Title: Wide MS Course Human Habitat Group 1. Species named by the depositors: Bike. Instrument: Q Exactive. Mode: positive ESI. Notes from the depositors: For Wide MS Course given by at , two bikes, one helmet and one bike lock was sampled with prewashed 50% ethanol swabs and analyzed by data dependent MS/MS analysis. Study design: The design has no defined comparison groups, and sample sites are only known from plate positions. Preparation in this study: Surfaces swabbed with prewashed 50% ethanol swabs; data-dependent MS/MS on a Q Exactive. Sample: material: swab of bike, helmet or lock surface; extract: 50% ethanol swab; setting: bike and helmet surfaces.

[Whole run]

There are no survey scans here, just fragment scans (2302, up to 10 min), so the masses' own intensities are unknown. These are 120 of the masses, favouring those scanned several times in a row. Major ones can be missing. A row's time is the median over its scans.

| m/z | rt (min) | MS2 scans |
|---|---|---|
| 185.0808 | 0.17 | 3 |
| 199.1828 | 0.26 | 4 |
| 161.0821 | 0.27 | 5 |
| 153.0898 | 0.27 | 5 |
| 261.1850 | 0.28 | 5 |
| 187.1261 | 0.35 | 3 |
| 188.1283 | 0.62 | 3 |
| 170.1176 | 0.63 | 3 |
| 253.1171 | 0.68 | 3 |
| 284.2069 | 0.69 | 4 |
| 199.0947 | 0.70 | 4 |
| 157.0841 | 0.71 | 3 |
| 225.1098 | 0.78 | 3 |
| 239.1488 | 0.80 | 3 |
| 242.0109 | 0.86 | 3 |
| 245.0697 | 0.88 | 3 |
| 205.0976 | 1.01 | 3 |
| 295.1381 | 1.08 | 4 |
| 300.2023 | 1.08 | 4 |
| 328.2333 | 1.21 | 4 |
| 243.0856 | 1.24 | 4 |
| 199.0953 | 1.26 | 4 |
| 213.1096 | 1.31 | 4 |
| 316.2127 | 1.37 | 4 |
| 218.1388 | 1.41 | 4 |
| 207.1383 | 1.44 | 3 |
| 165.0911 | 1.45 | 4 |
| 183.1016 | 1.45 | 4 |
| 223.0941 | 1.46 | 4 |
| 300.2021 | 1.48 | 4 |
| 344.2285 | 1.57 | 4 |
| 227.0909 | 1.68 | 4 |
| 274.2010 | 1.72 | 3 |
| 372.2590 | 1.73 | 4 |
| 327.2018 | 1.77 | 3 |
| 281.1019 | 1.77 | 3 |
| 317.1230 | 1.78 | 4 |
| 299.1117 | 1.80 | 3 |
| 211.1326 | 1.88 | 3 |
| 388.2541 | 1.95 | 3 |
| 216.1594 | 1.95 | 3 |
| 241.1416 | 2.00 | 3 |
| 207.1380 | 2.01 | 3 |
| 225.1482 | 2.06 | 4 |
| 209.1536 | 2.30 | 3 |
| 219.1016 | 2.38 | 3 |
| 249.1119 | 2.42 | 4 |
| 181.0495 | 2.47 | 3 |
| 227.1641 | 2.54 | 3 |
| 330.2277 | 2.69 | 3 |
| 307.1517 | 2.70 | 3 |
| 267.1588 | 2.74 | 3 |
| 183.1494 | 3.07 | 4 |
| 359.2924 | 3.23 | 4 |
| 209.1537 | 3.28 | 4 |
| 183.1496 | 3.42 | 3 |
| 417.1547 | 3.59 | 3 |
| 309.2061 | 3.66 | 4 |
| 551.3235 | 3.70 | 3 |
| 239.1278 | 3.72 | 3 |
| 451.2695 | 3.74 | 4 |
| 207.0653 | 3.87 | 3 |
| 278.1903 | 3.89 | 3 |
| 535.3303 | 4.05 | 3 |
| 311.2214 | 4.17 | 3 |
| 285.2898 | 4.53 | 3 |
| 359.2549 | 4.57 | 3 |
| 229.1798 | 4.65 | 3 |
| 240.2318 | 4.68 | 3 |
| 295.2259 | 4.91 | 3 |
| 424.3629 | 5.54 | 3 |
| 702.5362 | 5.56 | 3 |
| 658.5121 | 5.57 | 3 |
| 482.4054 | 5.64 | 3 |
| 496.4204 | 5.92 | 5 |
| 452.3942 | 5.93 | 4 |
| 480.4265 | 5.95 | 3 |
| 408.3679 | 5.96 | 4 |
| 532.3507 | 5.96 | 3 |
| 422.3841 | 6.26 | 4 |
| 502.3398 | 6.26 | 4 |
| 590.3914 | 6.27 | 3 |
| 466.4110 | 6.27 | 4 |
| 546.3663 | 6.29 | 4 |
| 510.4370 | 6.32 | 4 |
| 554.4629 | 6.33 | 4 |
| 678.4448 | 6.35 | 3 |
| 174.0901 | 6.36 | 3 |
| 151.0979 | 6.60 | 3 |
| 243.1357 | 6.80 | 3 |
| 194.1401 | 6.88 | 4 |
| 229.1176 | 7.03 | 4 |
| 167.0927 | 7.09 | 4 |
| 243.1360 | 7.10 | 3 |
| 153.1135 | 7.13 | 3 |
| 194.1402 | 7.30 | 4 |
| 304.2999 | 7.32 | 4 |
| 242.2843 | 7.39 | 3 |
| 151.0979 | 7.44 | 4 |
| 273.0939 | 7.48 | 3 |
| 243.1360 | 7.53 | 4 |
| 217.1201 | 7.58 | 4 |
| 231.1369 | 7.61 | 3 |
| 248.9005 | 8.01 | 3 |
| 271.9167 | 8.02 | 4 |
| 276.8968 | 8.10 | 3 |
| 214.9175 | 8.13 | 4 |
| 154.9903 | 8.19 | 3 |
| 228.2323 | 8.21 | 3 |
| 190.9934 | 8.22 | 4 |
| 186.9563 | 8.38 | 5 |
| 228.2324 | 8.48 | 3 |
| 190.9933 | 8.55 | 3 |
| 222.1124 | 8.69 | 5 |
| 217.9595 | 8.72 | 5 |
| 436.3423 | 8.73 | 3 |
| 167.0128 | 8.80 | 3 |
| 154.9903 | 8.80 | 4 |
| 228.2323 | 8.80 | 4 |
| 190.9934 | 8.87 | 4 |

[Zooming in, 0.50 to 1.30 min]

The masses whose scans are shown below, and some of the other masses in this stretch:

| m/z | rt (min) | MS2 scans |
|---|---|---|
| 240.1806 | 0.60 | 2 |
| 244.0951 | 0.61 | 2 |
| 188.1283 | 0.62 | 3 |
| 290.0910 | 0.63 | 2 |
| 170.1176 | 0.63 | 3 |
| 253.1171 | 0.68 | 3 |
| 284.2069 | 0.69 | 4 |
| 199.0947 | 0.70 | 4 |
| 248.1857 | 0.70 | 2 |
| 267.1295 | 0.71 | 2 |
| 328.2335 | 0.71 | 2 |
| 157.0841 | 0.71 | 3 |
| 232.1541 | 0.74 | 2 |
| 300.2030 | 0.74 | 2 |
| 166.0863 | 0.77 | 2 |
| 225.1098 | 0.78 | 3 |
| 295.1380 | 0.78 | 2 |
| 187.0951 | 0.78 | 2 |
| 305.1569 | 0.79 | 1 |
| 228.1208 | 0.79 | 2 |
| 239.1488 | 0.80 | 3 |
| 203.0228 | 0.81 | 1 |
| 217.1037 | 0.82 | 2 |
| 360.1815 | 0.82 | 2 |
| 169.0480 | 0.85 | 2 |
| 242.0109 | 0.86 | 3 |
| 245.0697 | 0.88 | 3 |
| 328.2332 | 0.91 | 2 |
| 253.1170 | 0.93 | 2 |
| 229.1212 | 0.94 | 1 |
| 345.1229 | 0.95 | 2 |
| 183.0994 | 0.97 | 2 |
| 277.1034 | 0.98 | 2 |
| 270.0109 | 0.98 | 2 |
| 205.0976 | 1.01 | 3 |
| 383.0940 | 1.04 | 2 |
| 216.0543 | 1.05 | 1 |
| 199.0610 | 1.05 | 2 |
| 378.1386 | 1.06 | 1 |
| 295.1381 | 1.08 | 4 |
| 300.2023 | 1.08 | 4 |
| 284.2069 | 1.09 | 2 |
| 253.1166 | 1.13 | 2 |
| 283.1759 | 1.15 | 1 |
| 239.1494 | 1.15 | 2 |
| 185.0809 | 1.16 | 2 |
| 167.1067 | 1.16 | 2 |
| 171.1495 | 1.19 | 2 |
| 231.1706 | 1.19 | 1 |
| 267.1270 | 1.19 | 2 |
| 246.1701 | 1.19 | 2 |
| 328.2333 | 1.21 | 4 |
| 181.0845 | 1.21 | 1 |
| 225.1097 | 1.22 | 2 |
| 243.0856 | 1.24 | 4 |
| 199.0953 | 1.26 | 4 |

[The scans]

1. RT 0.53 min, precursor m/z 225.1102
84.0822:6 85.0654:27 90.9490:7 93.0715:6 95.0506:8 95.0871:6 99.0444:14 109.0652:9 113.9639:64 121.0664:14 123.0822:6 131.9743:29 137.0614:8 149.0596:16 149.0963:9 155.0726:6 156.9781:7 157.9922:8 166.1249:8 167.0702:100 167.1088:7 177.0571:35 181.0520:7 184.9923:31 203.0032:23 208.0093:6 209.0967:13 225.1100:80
Best ion formula, uncertain: C10H18NaO4+. This scan alone may not settle the call.

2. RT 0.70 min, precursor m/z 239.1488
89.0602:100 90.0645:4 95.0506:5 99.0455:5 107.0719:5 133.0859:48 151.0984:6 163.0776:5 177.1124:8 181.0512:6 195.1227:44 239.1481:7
Tentatively pentaethylene glycol, OCCOCCOCCOCCOCCO or a related isomer (C10H22O6, [M+H]+). This scan alone may not settle the call. Estimated probability 0.54.
Fragment ions:
- 89.0602 C4H9O2+
- 133.0859 C6H13O3+
- 177.1124 C8H17O4+ (C2H6O2 lost)
- 195.1227 C8H19O5+ (C2H4O lost)
- 239.1481 precursor
Chance of each structure for C10H22O6 [M+H]+:
- pentaethylene glycol, OCCOCCOCCOCCOCCO, p=0.39
- not listed, p=0.61

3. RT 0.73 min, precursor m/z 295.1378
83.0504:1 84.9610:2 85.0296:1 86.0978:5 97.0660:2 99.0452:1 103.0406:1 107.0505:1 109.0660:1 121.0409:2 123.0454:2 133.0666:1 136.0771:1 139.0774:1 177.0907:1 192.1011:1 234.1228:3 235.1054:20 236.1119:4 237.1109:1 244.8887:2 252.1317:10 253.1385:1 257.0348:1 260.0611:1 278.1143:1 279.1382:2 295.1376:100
Neutral losses: HNCO to 252.1317.

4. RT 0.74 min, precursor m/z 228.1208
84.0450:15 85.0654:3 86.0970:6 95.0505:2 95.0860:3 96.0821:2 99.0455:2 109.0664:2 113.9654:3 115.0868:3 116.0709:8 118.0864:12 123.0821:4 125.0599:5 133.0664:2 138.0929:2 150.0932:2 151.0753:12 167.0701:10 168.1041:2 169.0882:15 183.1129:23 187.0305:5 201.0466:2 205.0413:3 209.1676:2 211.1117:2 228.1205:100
Ion formula C9H19NNaO4+; adduct and structure open. This ion alone may not settle the call.

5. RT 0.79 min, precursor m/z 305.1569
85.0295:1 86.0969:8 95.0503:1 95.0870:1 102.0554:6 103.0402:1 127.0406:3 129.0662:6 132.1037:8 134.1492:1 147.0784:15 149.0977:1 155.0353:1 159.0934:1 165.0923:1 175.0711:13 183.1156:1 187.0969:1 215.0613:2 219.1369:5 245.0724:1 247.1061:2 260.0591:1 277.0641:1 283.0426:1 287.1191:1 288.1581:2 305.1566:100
Fragments with one fitting formula: 129.0662 C5H9N2O2+, 102.0554 C4H8NO2+, 86.0969 C5H12N+.

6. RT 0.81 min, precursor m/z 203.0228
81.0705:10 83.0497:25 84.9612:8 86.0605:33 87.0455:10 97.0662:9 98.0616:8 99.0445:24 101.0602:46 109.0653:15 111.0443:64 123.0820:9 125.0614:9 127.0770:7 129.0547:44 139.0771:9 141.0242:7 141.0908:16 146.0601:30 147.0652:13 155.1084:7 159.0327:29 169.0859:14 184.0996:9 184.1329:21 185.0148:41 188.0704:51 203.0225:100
Neutral losses: CO2 to 159.0327. Fragments with one fitting formula: 129.0547 C6H9O3+, 111.0443 C6H7O2+, 99.0445 C5H7O2+, 86.0605 C4H8NO+, 83.0497 C5H7O+.

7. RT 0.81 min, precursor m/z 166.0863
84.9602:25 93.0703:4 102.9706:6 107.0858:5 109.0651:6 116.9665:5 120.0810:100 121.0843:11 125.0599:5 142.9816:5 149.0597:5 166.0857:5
Likely Phenylalanine, NC(Cc1ccccc1)C(=O)O (C9H11NO2, [M+H]+). Estimated probability 0.80.
Fragment ions:
- 93.0703 C7H9+ from *Cc1ccccc1
- 107.0858 C8H11+ (CHNO2 lost)
- 109.0651 C7H9O+ (C2H3NO lost)
- 120.0810 C8H10N+ phenylalanine immonium
- 125.0599 C7H9O2+ (C2H3N lost)
- 149.0597 C9H9O2+ (NH3 lost)
- 166.0857 precursor
Chance of each structure for C9H11NO2 [M+H]+:
- Phenylalanine, NC(Cc1ccccc1)C(=O)O, p=0.80
- not listed, p=0.20

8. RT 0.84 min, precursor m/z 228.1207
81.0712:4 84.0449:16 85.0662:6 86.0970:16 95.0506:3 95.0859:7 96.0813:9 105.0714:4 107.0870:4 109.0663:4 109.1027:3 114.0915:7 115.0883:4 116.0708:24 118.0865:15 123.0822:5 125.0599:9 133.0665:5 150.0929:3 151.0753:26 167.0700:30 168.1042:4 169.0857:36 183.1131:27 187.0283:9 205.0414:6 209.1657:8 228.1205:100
Likely Dexpanthenol, CC(C)(CO)C(O)C(=O)NCCCO or a close isomer (C9H19NO4, [M+Na]+). This ion alone may not settle the call. Estimated probability 0.71.
Fragment ions:
- 84.0449 C4H6NO+
- 86.0970 C5H12N+
- 95.0859 C7H11+
- 96.0813 C6H10N+
- 114.0915 C6H12NO+
- 116.0708 C5H10NO2+
- 118.0865 C5H12NO2+
- 125.0599 C7H9O2+
- 151.0753 C9H11O2+
- 169.0857 C9H13O3+
- 228.1205 precursor

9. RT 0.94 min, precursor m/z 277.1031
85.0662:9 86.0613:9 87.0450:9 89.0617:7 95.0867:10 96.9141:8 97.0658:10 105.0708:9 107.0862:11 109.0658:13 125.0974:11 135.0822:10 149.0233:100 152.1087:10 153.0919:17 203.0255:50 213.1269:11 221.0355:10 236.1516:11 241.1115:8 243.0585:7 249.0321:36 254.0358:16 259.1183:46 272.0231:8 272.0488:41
Fragments with one fitting formula: 109.0658 C7H9O+, 107.0862 C8H11+, 105.0708 C8H9+.

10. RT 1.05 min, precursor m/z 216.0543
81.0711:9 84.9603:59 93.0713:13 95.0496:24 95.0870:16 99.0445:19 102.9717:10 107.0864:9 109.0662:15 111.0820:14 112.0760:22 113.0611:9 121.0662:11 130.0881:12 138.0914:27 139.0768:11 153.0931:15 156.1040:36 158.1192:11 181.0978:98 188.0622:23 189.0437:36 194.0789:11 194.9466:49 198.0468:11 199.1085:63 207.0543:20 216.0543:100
Neutral losses: HCN to 189.0437. Fragments with one fitting formula: 112.0760 C6H10NO+, 99.0445 C5H7O2+, 95.0496 C6H7O+.

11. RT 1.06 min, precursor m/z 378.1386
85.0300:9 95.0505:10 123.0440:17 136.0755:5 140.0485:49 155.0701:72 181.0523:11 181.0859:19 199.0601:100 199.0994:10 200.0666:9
Glucosyringic acid, COc1cc(C(=O)O)cc(OC)c1OC1OC(CO)C(O)C(O)C1O or a close isomer (C15H20O10, [M+NH4]+). Estimated probability 0.92.
Fragment ions:
- 123.0440 C7H7O2+
- 155.0701 C8H11O3+
- 181.0523 C12H7NO+•
- 181.0859 C10H13O3+
- 199.0601 C9H11O5+
Chance of each structure for C15H20O10 [M+NH4]+:
- Glucosyringic acid, COc1cc(C(=O)O)cc(OC)c1OC1OC(CO)C(O)C(O)C1O, p=0.40
- Benzoic acid + 1O, 2MeO, O-Hex, COc1cc(C(=O)OC2OC(CO)C(O)C(O)C2O)cc(OC)c1O, p=0.12
- not listed, p=0.48

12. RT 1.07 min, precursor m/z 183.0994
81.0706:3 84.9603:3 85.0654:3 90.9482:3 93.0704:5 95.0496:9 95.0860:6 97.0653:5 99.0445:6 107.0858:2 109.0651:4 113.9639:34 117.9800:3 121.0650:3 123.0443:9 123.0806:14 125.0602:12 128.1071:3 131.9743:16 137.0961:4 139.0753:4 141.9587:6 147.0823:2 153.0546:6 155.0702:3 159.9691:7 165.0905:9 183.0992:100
Fragments with one fitting formula: 125.0602 C7H9O2+, 123.0443 C7H7O2+, 109.0651 C7H9O+, 85.0654 C5H9O+.

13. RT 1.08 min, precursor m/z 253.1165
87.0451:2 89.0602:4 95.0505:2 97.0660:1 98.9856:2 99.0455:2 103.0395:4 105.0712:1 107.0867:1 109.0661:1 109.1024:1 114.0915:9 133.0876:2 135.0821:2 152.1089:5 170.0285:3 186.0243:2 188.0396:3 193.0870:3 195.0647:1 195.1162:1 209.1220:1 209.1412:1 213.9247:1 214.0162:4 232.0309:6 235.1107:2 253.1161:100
Fragments with one fitting formula: 114.0915 C6H12NO+, 103.0395 C4H7O3+, 89.0602 C4H9O2+.

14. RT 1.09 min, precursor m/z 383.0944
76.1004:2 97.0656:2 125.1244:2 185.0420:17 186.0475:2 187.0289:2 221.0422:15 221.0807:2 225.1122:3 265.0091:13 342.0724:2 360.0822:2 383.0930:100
Comes out with scan 11, and together they fit one molecule, C15H20O10, as [M+NH4]+ there and [M+Na]+ here. Without that clue: Neutral losses: C6H10O5 to 221.0422. Fragments with one fitting formula: 97.0656 C6H9O+.

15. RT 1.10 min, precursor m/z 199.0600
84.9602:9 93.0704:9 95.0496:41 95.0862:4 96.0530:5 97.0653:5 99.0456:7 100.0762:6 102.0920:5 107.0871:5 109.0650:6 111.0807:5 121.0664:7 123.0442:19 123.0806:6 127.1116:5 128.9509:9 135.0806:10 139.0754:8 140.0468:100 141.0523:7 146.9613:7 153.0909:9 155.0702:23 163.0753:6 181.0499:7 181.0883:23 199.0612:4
Tentatively Syringic acid, COc1cc(C(=O)O)cc(OC)c1O or a related isomer (C9H10O5, [M+H]+). Estimated probability 0.53.
Fragment ions:
- 93.0704 C7H9+
- 95.0496 C6H7O+
- 97.0653 C6H9O+
- 109.0650 C7H9O+ (C2H2O4 lost)
- 111.0807 C7H11O+ (C2O4 lost)
- 123.0442 C7H7O2+ (C2H4O3 lost)
- 140.0468 C7H8O3+•
- 155.0702 C8H11O3+ (CO2 lost)
- 181.0499 C9H9O4+ (H2O lost)
- 199.0612 precursor
Chance of each structure for C9H10O5 [M+H]+:
- Syringic acid, COc1cc(C(=O)O)cc(OC)c1O, p=0.21
- 3-Hydroxy-4,5-dimethoxybenzoic acid, COc1cc(C(=O)O)cc(O)c1OC, p=0.11
- not listed, p=0.68

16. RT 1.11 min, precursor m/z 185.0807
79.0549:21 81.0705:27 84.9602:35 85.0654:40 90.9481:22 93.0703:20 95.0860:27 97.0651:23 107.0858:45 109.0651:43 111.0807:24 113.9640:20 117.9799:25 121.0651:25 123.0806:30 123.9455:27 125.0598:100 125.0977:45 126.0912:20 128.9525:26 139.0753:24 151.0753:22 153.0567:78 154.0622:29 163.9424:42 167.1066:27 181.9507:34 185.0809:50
Ion formula C9H13O4+; adduct and structure open.

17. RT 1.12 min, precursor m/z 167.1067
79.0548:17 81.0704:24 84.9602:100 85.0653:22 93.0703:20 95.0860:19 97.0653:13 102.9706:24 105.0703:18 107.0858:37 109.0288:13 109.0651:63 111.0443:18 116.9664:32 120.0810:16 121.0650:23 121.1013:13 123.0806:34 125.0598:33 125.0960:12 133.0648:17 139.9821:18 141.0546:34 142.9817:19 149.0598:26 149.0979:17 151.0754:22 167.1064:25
Neutral losses: C3H6 to 125.0598, C2H6O to 121.0650, C4H8 to 111.0443, C2H4O2 to 107.0858. Fragments with one fitting formula: 123.0806 C8H11O+, 121.1013 C9H13+, 121.0650 C8H9O+, 120.0810 C8H10N+, 111.0443 C6H7O2+, 109.0651 C7H9O+, 109.0288 C6H5O2+, 107.0858 C8H11+, 105.0703 C8H9+, 97.0653 C6H9O+, 95.0860 C7H11+, 93.0703 C7H9+, 85.0653 C5H9O+, 81.0704 C6H9+, 79.0548 C6H7+.

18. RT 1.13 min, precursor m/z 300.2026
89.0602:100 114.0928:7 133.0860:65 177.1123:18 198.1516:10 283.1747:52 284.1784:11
Best structure, with high confidence: Hexaethylene glycol, OCCOCCOCCOCCOCCOCCO (C12H26O7, [M+NH4]+). Estimated probability 0.93. Class: Organooxygen compounds.
Fragment ions:
- 89.0602 C4H9O2+ from *CCOCCO
- 133.0860 C6H13O3+ from *CCOCCOCCO
- 283.1747 C12H27O7+ (NH3 lost)
Chance of each structure for C12H26O7 [M+NH4]+:
- Hexaethylene glycol, OCCOCCOCCOCCOCCOCCO, p=0.93
- not listed, p=0.07

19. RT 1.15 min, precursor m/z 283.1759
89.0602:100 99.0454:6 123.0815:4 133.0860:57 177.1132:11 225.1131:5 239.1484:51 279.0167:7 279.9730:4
Comes out with scan 18, and the two masses fit one molecule, C12H26O7, as [M+NH4]+ there and [M+H]+ here. Tentatively Hexaethylene glycol, OCCOCCOCCOCCOCCOCCO (C12H26O7, [M+H]+). Estimated probability 0.66.
Fragment ions:
- 89.0602 C4H9O2+
- 123.0815 C8H11O+
- 133.0860 C6H13O3+
- 177.1132 C8H17O4+
- 239.1484 C10H23O6+ (C2H4O lost)
Chance of each structure for C12H26O7 [M+H]+:
- Hexaethylene glycol, OCCOCCOCCOCCOCCOCCO, p=0.66
- not listed, p=0.34

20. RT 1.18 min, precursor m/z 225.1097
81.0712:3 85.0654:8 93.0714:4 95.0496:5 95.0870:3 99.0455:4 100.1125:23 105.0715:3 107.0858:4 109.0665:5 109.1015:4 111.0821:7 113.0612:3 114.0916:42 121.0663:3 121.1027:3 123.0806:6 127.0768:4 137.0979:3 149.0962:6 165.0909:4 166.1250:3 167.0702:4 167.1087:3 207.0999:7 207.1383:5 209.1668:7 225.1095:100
Best ion formula, uncertain: C10H18NaO4+. This scan alone may not settle the call.

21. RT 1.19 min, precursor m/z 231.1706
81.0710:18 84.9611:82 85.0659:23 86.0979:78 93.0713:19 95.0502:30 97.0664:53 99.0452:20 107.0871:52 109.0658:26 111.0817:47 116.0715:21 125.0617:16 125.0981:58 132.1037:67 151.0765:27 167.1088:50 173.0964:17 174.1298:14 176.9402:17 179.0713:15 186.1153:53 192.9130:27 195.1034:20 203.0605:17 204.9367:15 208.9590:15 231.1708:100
Ion formula C11H23N2O3+; adduct and structure open. This scan alone may not settle the call.

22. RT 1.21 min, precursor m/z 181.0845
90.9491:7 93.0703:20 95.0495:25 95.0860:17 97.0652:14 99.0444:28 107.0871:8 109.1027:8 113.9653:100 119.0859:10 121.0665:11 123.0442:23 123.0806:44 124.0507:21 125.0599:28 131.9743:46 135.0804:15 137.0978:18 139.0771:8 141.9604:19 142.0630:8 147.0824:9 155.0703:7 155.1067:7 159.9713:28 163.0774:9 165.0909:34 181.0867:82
Neutral losses: CH2O2 to 135.0804. Fragments with one fitting formula: 125.0599 C7H9O2+, 124.0507 C5H6N3O+, 123.0806 C8H11O+, 123.0442 C7H7O2+, 119.0859 C9H11+, 99.0444 C5H7O2+, 97.0652 C6H9O+, 95.0860 C7H11+, 95.0495 C6H7O+, 93.0703 C7H9+.

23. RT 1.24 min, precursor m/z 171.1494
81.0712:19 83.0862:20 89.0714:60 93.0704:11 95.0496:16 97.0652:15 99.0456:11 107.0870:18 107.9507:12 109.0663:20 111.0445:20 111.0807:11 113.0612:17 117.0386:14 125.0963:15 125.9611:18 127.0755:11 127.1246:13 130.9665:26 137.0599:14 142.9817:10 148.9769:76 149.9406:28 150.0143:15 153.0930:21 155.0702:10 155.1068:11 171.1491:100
Best ion formula, uncertain: C9H19N2O+. Some main peaks are unassigned, so the spectrum may be mixed.

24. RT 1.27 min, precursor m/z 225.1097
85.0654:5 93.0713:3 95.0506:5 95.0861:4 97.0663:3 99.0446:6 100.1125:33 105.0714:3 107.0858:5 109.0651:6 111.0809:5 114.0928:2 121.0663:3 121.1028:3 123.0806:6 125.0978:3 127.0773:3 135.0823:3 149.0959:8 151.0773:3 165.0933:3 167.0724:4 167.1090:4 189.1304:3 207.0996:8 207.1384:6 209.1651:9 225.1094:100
Best ion formula, uncertain: C10H18NaO4+. This scan alone may not settle the call.

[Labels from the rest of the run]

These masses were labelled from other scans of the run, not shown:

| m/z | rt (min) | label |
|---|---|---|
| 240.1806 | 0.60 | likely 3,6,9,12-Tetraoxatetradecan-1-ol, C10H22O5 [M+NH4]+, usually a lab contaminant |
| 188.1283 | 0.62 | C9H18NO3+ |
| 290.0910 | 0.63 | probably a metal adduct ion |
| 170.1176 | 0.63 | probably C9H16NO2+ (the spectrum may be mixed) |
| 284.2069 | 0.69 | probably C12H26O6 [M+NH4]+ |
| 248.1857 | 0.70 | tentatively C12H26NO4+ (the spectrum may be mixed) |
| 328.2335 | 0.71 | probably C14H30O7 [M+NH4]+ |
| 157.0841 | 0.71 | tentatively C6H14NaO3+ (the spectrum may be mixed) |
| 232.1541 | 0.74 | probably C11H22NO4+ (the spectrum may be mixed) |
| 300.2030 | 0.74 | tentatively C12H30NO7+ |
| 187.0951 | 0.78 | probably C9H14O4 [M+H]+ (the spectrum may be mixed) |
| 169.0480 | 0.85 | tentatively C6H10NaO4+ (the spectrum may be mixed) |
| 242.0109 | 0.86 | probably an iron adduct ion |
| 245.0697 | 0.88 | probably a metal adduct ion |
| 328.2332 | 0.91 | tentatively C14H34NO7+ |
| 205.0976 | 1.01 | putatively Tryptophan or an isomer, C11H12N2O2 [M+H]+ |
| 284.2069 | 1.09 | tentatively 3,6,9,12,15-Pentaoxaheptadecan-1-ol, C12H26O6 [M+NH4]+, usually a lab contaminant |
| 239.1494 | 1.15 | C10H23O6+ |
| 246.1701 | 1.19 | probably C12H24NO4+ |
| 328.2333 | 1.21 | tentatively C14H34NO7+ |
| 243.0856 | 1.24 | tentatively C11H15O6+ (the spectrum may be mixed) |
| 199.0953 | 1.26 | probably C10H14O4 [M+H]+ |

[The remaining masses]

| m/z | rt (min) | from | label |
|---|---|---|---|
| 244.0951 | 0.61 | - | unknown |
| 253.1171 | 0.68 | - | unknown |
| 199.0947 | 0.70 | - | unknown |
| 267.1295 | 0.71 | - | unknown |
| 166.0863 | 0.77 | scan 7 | likely Phenylalanine, C9H11NO2 [M+H]+ |
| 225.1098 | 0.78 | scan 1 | tentatively C10H18NaO4+ |
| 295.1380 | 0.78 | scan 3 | unknown |
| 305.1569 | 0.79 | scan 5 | unknown |
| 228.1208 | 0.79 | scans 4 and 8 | likely Dexpanthenol or an isomer, C9H19NO4 [M+Na]+ |
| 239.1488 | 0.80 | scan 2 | tentatively pentaethylene glycol or an isomer, C10H22O6 [M+H]+, usually a lab contaminant |
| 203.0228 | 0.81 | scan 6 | unknown |
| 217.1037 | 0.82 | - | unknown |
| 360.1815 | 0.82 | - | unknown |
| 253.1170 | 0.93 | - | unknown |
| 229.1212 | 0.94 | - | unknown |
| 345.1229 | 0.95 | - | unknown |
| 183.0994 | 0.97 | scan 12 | unknown |
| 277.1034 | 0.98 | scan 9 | unknown |
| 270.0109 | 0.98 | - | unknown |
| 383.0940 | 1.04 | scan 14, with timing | probably [M+Na]+ of the molecule that gives 378.1386 (Glucosyringic acid or an isomer) |
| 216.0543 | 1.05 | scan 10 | unknown |
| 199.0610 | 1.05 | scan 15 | tentatively Syringic acid or an isomer, C9H10O5 [M+H]+ |
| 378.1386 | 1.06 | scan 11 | Glucosyringic acid or an isomer, C15H20O10 [M+NH4]+ |
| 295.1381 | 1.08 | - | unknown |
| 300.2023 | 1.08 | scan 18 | Hexaethylene glycol, C12H26O7 [M+NH4]+, usually a lab contaminant |
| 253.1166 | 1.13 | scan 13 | unknown |
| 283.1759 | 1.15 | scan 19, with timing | probably [M+H]+ of the molecule that gives 300.2023 (Hexaethylene glycol), usually a lab contaminant |
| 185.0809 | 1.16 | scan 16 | probably C9H13O4+ |
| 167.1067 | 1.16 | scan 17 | unknown |
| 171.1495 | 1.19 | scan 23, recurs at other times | tentatively C9H19N2O+ (the spectrum may be mixed) (perhaps background, or a peak's tail) |
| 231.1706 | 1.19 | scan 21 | probably C11H23N2O3+ |
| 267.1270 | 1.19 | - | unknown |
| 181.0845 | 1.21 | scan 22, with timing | probably [M+H-H2O]+ of the molecule that gives 199.0953 (C10H14O4) |
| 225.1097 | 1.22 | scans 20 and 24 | tentatively C10H18NaO4+ |

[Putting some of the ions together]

- At 1.06 min, 2 masses probably come from one molecule, Glucosyringic acid or an isomer (C15H20O10): 378.1386 [M+NH4]+ and 383.0940 [M+Na]+.
- At 1.08 min, 2 masses probably come from one molecule, Hexaethylene glycol (C12H26O7), usually a lab contaminant: 300.2023 [M+NH4]+ and 283.1759 [M+H]+.
- At 1.26 min, 2 masses probably come from one molecule, C10H14O4: 199.0953 [M+H]+ and 181.0845 [M+H-H2O]+.